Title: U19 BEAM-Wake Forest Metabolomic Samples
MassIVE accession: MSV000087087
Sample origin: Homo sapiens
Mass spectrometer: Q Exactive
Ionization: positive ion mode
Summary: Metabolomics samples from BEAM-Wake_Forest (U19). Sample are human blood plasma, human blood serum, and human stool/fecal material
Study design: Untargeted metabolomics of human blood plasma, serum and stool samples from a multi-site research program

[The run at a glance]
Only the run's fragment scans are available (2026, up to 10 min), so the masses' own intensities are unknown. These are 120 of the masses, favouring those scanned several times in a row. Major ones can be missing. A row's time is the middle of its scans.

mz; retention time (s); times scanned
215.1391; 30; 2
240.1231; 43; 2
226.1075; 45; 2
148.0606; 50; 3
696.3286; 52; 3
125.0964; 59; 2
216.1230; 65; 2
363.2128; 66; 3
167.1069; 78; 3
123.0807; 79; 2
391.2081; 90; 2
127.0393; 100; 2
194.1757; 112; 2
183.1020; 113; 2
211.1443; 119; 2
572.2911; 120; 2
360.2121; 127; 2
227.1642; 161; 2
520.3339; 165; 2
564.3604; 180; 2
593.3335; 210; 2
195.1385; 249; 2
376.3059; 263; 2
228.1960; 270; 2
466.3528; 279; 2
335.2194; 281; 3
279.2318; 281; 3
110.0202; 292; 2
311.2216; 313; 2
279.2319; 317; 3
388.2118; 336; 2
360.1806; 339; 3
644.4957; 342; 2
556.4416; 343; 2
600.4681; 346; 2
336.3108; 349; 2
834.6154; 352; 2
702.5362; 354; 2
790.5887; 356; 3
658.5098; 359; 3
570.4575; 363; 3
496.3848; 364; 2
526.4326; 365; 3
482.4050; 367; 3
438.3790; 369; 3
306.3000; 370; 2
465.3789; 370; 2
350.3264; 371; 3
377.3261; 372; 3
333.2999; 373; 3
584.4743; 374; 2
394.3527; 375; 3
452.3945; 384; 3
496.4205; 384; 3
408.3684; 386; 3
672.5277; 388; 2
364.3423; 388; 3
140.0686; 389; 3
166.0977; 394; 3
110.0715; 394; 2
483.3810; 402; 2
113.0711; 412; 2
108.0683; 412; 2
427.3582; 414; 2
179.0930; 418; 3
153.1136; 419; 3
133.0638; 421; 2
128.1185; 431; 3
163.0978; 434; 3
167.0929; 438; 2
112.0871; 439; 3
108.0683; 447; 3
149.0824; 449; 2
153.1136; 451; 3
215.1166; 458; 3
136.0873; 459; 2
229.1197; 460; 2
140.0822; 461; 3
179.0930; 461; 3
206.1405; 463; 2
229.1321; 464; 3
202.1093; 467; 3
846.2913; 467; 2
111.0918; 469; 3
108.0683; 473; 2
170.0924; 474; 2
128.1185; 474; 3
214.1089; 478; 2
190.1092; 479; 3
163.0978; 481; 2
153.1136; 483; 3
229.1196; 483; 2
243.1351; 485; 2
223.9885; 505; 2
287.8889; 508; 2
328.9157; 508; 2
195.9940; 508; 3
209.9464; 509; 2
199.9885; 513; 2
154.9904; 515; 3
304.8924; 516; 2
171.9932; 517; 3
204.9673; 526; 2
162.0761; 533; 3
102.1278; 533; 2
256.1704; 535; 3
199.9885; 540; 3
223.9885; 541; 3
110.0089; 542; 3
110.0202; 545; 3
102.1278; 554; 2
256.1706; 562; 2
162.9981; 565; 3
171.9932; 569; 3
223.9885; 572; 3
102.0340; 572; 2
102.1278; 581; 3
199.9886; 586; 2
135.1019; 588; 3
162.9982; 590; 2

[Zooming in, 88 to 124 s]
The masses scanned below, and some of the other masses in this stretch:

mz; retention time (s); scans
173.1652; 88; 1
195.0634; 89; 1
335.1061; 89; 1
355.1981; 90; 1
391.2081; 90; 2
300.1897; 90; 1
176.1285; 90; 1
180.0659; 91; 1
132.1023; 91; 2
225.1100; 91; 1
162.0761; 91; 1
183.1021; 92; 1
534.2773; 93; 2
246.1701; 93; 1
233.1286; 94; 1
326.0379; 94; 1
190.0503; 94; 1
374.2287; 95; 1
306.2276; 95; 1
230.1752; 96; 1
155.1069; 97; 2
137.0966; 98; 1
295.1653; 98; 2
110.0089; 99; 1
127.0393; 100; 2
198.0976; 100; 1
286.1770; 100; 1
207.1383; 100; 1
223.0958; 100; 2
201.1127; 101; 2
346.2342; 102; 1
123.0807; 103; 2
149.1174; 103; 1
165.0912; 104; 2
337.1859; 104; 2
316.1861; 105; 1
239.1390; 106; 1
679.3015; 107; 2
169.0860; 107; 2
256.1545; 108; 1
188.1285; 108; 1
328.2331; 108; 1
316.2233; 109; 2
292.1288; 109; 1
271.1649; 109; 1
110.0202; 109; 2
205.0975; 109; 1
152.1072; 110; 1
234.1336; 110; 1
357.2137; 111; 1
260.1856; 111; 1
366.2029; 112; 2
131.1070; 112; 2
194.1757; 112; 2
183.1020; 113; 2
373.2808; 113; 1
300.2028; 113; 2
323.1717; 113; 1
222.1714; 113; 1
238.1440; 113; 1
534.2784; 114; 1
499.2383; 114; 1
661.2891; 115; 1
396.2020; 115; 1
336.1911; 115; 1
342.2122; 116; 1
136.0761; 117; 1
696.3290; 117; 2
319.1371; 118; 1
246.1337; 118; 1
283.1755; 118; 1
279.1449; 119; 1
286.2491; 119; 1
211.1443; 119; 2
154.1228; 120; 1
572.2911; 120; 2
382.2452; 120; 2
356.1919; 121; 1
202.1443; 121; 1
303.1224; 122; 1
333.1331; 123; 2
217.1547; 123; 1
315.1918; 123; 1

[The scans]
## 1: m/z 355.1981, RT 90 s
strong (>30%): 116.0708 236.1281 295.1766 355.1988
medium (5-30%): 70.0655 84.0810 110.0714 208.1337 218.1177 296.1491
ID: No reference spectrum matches. Candidate ion formulas, none certain: C16H27N4O5+ 0.31. Mass differences fit C2H4O2 to 295.1766. By mass alone: 116.0708 C5H10NO2+, 110.0714 C5H8N3+, 84.0810 C5H10N+, 70.0655 C4H8N+. Possible markers: 110.0714 (histidine immonium), 70.0655 (proline immonium).

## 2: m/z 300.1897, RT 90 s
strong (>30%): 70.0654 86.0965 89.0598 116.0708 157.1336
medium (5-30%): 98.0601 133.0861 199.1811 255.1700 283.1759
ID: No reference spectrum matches. No formula scored well. By mass alone: 157.1336 C8H17N2O+, 133.0861 C6H13O3+, 116.0708 C5H10NO2+, 98.0601 C5H8NO+, 89.0598 C4H9O2+, 86.0965 C5H12N+, 70.0654 C4H8N+. Possible markers: 133.0861 (polyethylene glycol unit), 89.0598 (polyethylene glycol unit), 86.0965 (leucine or isoleucine immonium).

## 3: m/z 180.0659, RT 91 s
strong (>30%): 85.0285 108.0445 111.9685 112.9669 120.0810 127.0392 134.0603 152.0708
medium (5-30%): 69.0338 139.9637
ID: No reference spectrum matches. No formula scored well. Mass differences fit CO to 152.0708, CH2O2 to 134.0603. By mass alone: 152.0708 C8H10NO2+, 127.0392 C6H7O3+, 120.0810 C8H10N+, 108.0445 C6H6NO+, 85.0285 C4H5O2+, 69.0338 C4H5O+. Possible markers: 120.0810 (phenylalanine immonium).

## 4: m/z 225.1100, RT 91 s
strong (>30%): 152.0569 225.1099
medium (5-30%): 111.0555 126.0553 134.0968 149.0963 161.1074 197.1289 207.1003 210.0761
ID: Ion formula probably C10H18NaO4+. This scan alone may not settle the call.

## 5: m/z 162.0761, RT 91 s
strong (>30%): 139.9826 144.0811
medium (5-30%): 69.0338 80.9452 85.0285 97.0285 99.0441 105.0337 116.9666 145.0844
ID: The ion is C6H12NO4+. Another ion of the same compound would help confirm this. Much of the strong signal is not assigned to this ion.

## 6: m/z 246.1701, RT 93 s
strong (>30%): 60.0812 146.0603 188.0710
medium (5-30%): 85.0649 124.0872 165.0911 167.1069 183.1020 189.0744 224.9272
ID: The ion is C12H24NO4+. This scan alone may not settle the call. Much of the strong signal is not assigned to this ion.

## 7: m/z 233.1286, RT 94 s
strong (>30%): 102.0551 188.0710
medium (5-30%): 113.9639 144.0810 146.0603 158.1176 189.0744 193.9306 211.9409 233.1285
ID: Likely 2-(dimethylamino)-3-(1H-indol-3-yl)propanoic acid, CN(C)C(Cc1c[nH]c2ccccc12)C(=O)O (C13H16N2O2, [M+H]+). Confidence 0.71. Class: Indoles and derivatives.
Ranked candidates for C13H16N2O2 [M+H]+:
2-(dimethylamino)-3-(1H-indol-3-yl)propanoic acid, CN(C)C(Cc1c[nH]c2ccccc12)C(=O)O: 71%
something else: 29%
Assigned peaks:
233.1285: C13H17N2O2+ precursor
188.0710: C11H10NO2+ loss of C2H7N
146.0603: C9H8NO+ loss of C4H9NO
144.0810: C10H10N+ loss of C3H7NO2
102.0551: C4H8NO2+ (piece *C(C(=O)O)N(C)C)

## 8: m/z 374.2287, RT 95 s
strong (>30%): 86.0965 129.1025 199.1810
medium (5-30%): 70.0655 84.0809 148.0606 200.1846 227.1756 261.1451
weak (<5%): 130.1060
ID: Tentatively Ile-Ile-Glu, CCC(C)C(N)C(=O)NC(C(=O)NC(CCC(=O)O)C(=O)O)C(C)CC or a related isomer (C17H31N3O6, [M+H]+). Confidence 0.51.
Ranked candidates for C17H31N3O6 [M+H]+:
Ile-Ile-Glu, CCC(C)C(N)C(=O)NC(C(=O)NC(CCC(=O)O)C(=O)O)C(C)CC: 16%
Leu-Leu-Glu, CC(C)CC(N)C(=O)NC(CC(C)C)C(=O)NC(CCC(=O)O)C(=O)O: 10%
Ile-Leu-Glu, CCC(C)C(N)C(=O)NC(CC(C)C)C(=O)NC(CCC(=O)O)C(=O)O: 7%
Leu-Ile-Glu, CCC(C)C(NC(=O)C(N)CC(C)C)C(=O)NC(CCC(=O)O)C(=O)O: 5%
something else: 62%
Assigned peaks:
261.1451: C11H21N2O5+
227.1756: C12H23N2O2+
199.1810: C11H23N2O+
148.0606: C5H10NO4+
129.1025: C6H13N2O+
86.0965: C5H12N+
84.0809: C5H10N+
70.0655: C4H8N+

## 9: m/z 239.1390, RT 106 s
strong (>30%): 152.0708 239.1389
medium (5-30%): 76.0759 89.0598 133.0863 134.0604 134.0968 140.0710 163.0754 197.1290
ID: The ion is C12H19N2O3+. Confidence 0.93.
Ranked candidates for C12H18N2O3 [M+H]+:
CC(=O)NC(CCCCn1cccc1)C(=O)O (in silico): 13%
CCCC(=O)NCc1c(O)c(=O)cc(C)n1C: 5%
something else: 82%
Assigned peaks:
239.1389: C12H19N2O3+ precursor
197.1290: C10H17N2O2+ loss of C2H2O
163.0754: C10H11O2+ loss of C2H8N2O
152.0708: C8H10NO2+ loss of C4H9NO
140.0710: C7H10NO2+ loss of C5H9NO
134.0968: C9H12N+
134.0604: C8H8NO+
76.0759: C3H10NO+

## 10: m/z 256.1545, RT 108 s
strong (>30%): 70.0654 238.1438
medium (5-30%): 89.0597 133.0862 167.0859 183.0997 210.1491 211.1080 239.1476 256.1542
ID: C13H22NO4+; most likely C13H21NO4 as [M+H]+. No structure assigned. Confidence 0.75.
Assigned peaks:
256.1542: C13H22NO4+ precursor
238.1438: C13H20NO3+ loss of H2O
210.1491: C12H20NO2+ loss of CH2O2
167.0859: C13H11+
133.0862: C6H13O3+
89.0597: C4H9O2+
70.0654: C4H8N+

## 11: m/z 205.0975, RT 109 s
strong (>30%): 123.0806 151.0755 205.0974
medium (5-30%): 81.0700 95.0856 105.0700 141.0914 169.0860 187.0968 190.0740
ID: The ion is C11H13N2O2+. Confidence 0.99.
Assigned peaks:
205.0974: C11H13N2O2+ precursor
190.0740: C10H10N2O2+•
151.0755: C9H11O2+ loss of C2H2N2
123.0806: C8H11O+ loss of C3H2N2O
105.0700: C8H9+
95.0856: C7H11+
81.0700: C6H9+

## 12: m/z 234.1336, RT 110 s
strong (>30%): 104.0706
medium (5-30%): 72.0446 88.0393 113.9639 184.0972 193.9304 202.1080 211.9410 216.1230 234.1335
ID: Tentatively Methyl pantothenate, COC(=O)CCNC(=O)C(O)C(C)(C)CO (C10H19NO5, [M+H]+). Confidence 0.54. Class: Carboxylic acids and derivatives.
Ranked candidates for C10H19NO5 [M+H]+:
Methyl pantothenate, COC(=O)CCNC(=O)C(O)C(C)(C)CO: 54%
something else: 46%
Assigned peaks:
234.1335: C10H20NO5+ precursor
216.1230: C10H18NO4+ loss of H2O
202.1080: C9H16NO4+ loss of CH4O
184.0972: C9H14NO3+
104.0706: C4H10NO2+
88.0393: C3H6NO2+
72.0446: C3H6NO+

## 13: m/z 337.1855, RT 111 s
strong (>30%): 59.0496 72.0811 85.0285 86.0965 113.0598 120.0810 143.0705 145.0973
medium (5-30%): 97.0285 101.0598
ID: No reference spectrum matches. No formula scored well. By mass alone: 145.0973 C6H13N2O2+, 143.0705 C7H11O3+, 120.0810 C8H10N+, 113.0598 C6H9O2+, 101.0598 C5H9O2+, 97.0285 C5H5O2+, 86.0965 C5H12N+, 85.0285 C4H5O2+, 72.0811 C4H10N+, 59.0496 C3H7O+. Possible markers: 120.0810 (phenylalanine immonium), 86.0965 (leucine or isoleucine immonium).

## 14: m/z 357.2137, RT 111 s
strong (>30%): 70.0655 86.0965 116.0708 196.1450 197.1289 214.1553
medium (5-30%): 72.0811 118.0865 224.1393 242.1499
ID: C16H29N4O5+; most likely C16H28N4O5 as [M+H]+. No structure assigned. Confidence 0.96.
Ranked candidates for C16H28N4O5 [M+H]+:
Gln-Ile-Pro, CCC(C)C(NC(=O)C(N)CCC(N)=O)C(=O)N1CCCC1C(=O)O: 14%
Gln-Leu-Pro, CC(C)CC(NC(=O)C(N)CCC(N)=O)C(=O)N1CCCC1C(=O)O: 8%
something else: 78%
Assigned peaks:
242.1499: C11H20N3O3+
224.1393: C11H18N3O2+
214.1553: C10H20N3O2+
197.1289: C10H17N2O2+
196.1450: C10H18N3O+
118.0865: C5H12NO2+
116.0708: C5H10NO2+
86.0965: C5H12N+
72.0811: C4H10N+
70.0655: C4H8N+

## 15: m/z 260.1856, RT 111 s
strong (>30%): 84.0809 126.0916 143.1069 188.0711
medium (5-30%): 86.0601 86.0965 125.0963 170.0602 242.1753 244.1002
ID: Ion formula probably C13H26NO4+. This scan alone may not settle the call. Confidence 0.74.
Assigned peaks:
242.1753: C13H24NO3+ loss of H2O
143.1069: C8H15O2+
126.0916: C7H12NO+
125.0963: C8H13O+
86.0965: C5H12N+
86.0601: C4H8NO+
84.0809: C5H10N+

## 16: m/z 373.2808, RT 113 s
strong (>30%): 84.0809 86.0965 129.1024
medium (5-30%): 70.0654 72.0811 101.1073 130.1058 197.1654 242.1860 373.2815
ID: Tentatively Lys-Ile-Leu, CCC(C)C(NC(=O)C(N)CCCCN)C(=O)NC(CC(C)C)C(=O)O or a related isomer (C18H36N4O4, [M+H]+). Confidence 0.52. Class: Polypeptides.
Assigned peaks:
373.2815: C18H37N4O4+ precursor
242.1860: C12H24N3O2+
197.1654: C11H21N2O+
129.1024: C6H13N2O+
101.1073: C5H13N2+
86.0965: C5H12N+
84.0809: C5H10N+
72.0811: C4H10N+
70.0654: C4H8N+

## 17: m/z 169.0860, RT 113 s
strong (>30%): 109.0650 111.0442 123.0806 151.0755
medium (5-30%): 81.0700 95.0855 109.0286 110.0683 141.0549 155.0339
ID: The ion is C9H13O3+. Confidence 1.00.
Assigned peaks:
151.0755: C9H11O2+ loss of H2O
141.0549: C7H9O3+ loss of C2H4
123.0806: C8H11O+ loss of CH2O2
111.0442: C6H7O2+ loss of C3H6O
109.0650: C7H9O+ loss of C2H4O2
109.0286: C6H5O2+ loss of C3H8O
95.0855: C7H11+ loss of C2H2O3
81.0700: C6H9+ loss of C3H4O3

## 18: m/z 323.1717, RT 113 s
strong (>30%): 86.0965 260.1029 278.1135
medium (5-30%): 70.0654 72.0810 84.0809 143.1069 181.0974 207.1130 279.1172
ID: C15H23N4O4+; most likely C15H22N4O4 as [M+H]+. No structure assigned. Confidence 0.83.
Assigned peaks:
278.1135: C13H16N3O4+ loss of C2H7N
260.1029: C13H14N3O3+
207.1130: C11H15N2O2+
181.0974: C9H13N2O2+
143.1069: C8H15O2+
86.0965: C5H12N+
84.0809: C5H10N+
72.0810: C4H10N+
70.0654: C4H8N+

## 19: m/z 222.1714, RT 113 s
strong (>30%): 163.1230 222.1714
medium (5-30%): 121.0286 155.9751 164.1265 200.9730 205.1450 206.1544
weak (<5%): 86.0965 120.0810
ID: C11H20N5+; most likely C11H19N5 as [M+H]+. No structure assigned. Confidence 0.81.
Assigned peaks:
222.1714: C11H20N5+ precursor
205.1450: C11H17N4+ loss of NH3
163.1230: C10H15N2+ loss of CH5N3
86.0965: C5H12N+

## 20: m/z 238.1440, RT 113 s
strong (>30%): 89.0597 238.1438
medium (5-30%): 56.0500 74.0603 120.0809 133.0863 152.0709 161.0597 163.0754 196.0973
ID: C13H20NO3+; most likely C13H19NO3 as [M+H]+. No structure assigned. Confidence 0.98.
Ranked candidates for C13H19NO3 [M+H]+:
2-[2-hydroxy-3-(propan-2-ylamino)propoxy]benzaldehyde, CC(C)NCC(O)COc1ccccc1C=O: 21%
3-[2-hydroxy-3-(propan-2-ylamino)propoxy]benzaldehyde, CC(C)NCC(O)COc1cccc(C=O)c1: 20%
something else: 59%
Assigned peaks:
238.1438: C13H20NO3+ precursor
196.0973: C10H14NO3+ loss of C3H6
163.0754: C10H11O2+ loss of C3H9NO
161.0597: C10H9O2+
152.0709: C8H10NO2+ loss of C5H10O
120.0809: C8H10N+
74.0603: C3H8NO+
56.0500: C3H6N+

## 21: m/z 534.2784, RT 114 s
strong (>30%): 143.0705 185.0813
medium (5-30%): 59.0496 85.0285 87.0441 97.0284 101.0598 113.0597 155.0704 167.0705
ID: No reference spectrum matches. No formula scored well. By mass alone: 167.0705 C9H11O3+, 155.0704 C8H11O3+, 143.0705 C7H11O3+, 113.0597 C6H9O2+, 101.0598 C5H9O2+, 97.0284 C5H5O2+, 87.0441 C4H7O2+, 85.0285 C4H5O2+, 59.0496 C3H7O+.

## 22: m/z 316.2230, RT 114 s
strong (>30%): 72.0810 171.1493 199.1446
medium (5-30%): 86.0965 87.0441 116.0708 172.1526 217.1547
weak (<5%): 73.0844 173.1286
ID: Likely CC(C)C(N)C(=O)NC(C(=O)NC(C(=O)O)C(C)C)C(C)C or a close isomer (C15H29N3O4, [M+H]+). Confidence 0.71. Class: Polypeptides.
Assigned peaks:
217.1547: C10H21N2O3+ loss of C5H9NO
199.1446: C10H19N2O2+
173.1286: C8H17N2O2+
171.1493: C9H19N2O+
116.0708: C5H10NO2+
87.0441: C4H7O2+
86.0965: C5H12N+
72.0810: C4H10N+

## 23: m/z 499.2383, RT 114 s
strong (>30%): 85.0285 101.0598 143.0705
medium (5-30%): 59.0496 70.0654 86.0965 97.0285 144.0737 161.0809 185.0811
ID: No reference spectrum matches. No formula scored well. By mass alone: 161.0809 C7H13O4+, 143.0705 C7H11O3+, 101.0598 C5H9O2+, 97.0285 C5H5O2+, 86.0965 C5H12N+, 85.0285 C4H5O2+, 70.0654 C4H8N+, 59.0496 C3H7O+.

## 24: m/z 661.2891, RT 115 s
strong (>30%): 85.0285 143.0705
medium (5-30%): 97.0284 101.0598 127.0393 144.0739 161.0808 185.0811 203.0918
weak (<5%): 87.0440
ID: Ion formula probably C27H49O18+. Confidence 0.81.
Assigned peaks:
203.0918: C9H15O5+
185.0811: C9H13O4+
161.0808: C7H13O4+
143.0705: C7H11O3+
127.0393: C6H7O3+
101.0598: C5H9O2+
97.0284: C5H5O2+
87.0440: C4H7O2+
85.0285: C4H5O2+

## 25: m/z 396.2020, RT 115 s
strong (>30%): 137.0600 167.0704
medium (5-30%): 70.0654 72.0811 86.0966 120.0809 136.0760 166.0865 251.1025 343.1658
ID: C20H30NO7+; most likely C20H26O7 as [M+NH4]+. No structure assigned. Confidence 0.92.
Assigned peaks:
167.0704: C9H11O3+
166.0865: C9H12NO2+
137.0600: C8H9O2+

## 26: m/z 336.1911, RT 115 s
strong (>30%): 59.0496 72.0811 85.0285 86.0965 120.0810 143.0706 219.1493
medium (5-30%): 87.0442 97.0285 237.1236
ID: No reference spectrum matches. Candidate ion formulas, none certain: C17H26N3O4+ 0.10. By mass alone: 143.0706 C7H11O3+, 120.0810 C8H10N+, 97.0285 C5H5O2+, 87.0442 C4H7O2+, 86.0965 C5H12N+, 85.0285 C4H5O2+, 72.0811 C4H10N+, 59.0496 C3H7O+. Possible markers: 120.0810 (phenylalanine immonium), 86.0965 (leucine or isoleucine immonium).

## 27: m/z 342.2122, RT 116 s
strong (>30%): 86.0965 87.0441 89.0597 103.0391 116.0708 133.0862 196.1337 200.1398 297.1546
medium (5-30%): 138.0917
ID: Ion formula probably C14H32NO8+. Confidence 0.81.
Assigned peaks:
297.1546: C12H25O8+ loss of C2H7N
196.1337: C11H18NO2+
133.0862: C6H13O3+
103.0391: C4H7O3+
89.0597: C4H9O2+
87.0441: C4H7O2+

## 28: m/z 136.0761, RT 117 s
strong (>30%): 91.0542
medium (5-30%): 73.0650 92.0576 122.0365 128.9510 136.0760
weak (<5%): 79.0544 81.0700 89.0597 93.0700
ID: The ion is C8H10NO+. Confidence 0.99.
Assigned peaks:
136.0760: C8H10NO+ precursor
93.0700: C7H9+ loss of HNCO
91.0542: C7H7+ loss of CH3NO

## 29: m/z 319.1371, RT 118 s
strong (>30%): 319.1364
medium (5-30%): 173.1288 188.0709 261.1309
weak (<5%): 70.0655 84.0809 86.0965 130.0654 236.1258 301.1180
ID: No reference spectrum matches. No formula scored well. By mass alone: 173.1288 C8H17N2O2+, 130.0654 C9H8N+, 86.0965 C5H12N+, 84.0809 C5H10N+, 70.0655 C4H8N+. Possible markers: 130.0654 (indole methylene), 86.0965 (leucine or isoleucine immonium), 84.0809 (lysine or pipecolate immonium).

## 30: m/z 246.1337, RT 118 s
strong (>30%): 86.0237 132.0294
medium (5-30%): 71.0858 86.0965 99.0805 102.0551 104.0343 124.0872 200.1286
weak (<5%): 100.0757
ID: C11H20NO5+; most likely C11H19NO5 as [M+H]+. No structure assigned. Confidence 0.97. Class: Carboxylic acids and derivatives.
Ranked candidates for C11H19NO5 [M+H]+:
CCCCCC(=O)CC(NCC(=O)O)C(=O)O (in silico): 20%
something else: 80%
Assigned peaks:
200.1286: C10H18NO3+ loss of CH2O2
132.0294: C4H6NO4+
104.0343: C3H6NO3+
102.0551: C4H8NO2+
100.0757: C5H10NO+
99.0805: C6H11O+
86.0965: C5H12N+
86.0237: C3H4NO2+
71.0858: C5H11+

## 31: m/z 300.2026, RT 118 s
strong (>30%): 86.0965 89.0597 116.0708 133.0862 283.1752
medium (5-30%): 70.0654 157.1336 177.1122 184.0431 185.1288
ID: The ion is C12H30NO7+. Confidence 1.00. Class: Organooxygen compounds.
Assigned peaks:
283.1752: C12H27O7+ loss of NH3
133.0862: C6H13O3+
89.0597: C4H9O2+

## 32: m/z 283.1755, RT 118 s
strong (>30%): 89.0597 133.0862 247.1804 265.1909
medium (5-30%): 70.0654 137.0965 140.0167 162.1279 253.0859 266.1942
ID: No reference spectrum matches. No formula scored well. By mass alone: 133.0862 C6H13O3+, 89.0597 C4H9O2+, 70.0654 C4H8N+. Possible markers: 133.0862 (polyethylene glycol unit), 89.0597 (polyethylene glycol unit), 70.0654 (proline immonium).

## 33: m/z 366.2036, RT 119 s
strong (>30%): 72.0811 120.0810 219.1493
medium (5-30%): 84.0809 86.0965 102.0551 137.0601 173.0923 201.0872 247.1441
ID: Tentatively Val-Phe-Thr, CC(C)C(N)C(=O)NC(Cc1ccccc1)C(=O)NC(C(=O)O)C(C)O or a related isomer (C18H27N3O5, [M+H]+). Confidence 0.67. Class: Polypeptides.
Assigned peaks:
247.1441: C14H19N2O2+
219.1493: C13H19N2O+
201.0872: C8H13N2O4+
173.0923: C7H13N2O3+
137.0601: C8H9O2+
120.0810: C8H10N+
102.0551: C4H8NO2+
86.0965: C5H12N+
84.0809: C5H10N+
72.0811: C4H10N+

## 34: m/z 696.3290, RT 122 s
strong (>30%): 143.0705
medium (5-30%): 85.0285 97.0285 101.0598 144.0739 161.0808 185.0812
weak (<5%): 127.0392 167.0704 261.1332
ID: Ion formula probably C27H54NO19+. Confidence 0.67.
Assigned peaks:
185.0812: C9H13O4+
161.0808: C7H13O4+
143.0705: C7H11O3+
127.0392: C6H7O3+
101.0598: C5H9O2+
97.0285: C5H5O2+
85.0285: C4H5O2+

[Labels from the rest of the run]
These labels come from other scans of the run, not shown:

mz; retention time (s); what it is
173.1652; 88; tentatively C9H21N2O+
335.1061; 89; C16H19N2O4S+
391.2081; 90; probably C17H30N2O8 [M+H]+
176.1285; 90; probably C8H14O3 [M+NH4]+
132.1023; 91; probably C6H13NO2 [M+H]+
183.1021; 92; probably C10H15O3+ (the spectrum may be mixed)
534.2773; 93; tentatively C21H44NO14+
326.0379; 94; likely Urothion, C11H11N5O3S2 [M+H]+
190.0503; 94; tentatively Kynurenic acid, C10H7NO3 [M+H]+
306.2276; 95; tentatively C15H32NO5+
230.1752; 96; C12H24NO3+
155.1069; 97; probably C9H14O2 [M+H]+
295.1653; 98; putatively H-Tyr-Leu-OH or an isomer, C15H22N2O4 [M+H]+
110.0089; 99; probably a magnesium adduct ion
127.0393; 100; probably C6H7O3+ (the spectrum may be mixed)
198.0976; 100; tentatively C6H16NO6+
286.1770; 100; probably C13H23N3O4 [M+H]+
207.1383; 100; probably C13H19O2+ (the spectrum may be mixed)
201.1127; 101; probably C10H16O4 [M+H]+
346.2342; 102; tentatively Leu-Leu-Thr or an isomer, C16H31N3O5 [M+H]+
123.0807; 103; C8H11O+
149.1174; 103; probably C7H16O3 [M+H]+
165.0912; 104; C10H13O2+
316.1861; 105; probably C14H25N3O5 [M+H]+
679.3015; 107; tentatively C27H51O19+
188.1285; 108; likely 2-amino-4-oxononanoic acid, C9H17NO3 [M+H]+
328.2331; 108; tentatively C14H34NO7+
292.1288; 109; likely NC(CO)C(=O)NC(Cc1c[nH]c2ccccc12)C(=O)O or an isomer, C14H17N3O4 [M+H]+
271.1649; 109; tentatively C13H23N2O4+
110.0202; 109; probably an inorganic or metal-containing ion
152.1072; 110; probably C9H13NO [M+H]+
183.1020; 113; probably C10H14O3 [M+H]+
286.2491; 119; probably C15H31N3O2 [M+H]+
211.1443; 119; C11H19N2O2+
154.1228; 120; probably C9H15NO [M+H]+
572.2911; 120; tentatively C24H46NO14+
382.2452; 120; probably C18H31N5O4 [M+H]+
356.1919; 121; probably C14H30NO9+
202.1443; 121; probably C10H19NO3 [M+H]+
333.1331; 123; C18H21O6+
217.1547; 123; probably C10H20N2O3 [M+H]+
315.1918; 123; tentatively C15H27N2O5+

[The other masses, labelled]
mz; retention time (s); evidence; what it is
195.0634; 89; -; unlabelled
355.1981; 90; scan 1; unlabelled
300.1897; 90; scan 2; unlabelled
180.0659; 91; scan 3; unlabelled
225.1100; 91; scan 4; tentatively C10H18NaO4+
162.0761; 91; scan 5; probably C6H12NO4+ (the spectrum may be mixed)
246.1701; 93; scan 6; probably C12H24NO4+ (the spectrum may be mixed)
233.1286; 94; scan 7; likely 2-(dimethylamino)-3-(1H-indol-3-yl)propanoic acid, C13H16N2O2 [M+H]+
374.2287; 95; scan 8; tentatively Ile-Ile-Glu or an isomer, C17H31N3O6 [M+H]+
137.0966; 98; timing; probably [M+H-H2O]+ of the molecule that gives 155.1069 (C9H14O2)
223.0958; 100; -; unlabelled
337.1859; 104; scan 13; unlabelled
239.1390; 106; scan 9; C12H19N2O3+
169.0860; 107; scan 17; C9H13O3+
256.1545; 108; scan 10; probably C13H21NO4 [M+H]+
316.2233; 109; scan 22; likely CC(C)C(N)C(=O)NC(C(=O)NC(C(=O)O)C(C)C)C(C)C or an isomer, C15H29N3O4 [M+H]+
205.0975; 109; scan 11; C11H13N2O2+
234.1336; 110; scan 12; tentatively Methyl pantothenate, C10H19NO5 [M+H]+
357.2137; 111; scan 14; probably C16H28N4O5 [M+H]+
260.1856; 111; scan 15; tentatively C13H26NO4+
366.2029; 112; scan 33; tentatively Val-Phe-Thr or an isomer, C18H27N3O5 [M+H]+
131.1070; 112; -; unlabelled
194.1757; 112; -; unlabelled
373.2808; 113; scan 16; tentatively Lys-Ile-Leu or an isomer, C18H36N4O4 [M+H]+
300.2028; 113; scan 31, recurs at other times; C12H30NO7+ (perhaps background, or a peak's tail)
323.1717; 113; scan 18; probably C15H22N4O4 [M+H]+
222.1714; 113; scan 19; probably C11H19N5 [M+H]+
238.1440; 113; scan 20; probably C13H19NO3 [M+H]+
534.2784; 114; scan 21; unlabelled
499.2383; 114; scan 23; unlabelled
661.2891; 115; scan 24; tentatively C27H49O18+
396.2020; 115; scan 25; probably C20H26O7 [M+NH4]+
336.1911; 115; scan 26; unlabelled
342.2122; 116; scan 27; tentatively C14H32NO8+
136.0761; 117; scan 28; C8H10NO+
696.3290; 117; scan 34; tentatively C27H54NO19+
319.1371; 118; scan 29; unlabelled
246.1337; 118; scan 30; probably C11H19NO5 [M+H]+
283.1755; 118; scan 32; unlabelled
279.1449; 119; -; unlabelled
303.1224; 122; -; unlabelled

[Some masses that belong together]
- At 97 s, 2 masses probably come from one molecule, C9H14O2: 155.1069 [M+H]+ and 137.0966 [M+H-H2O]+.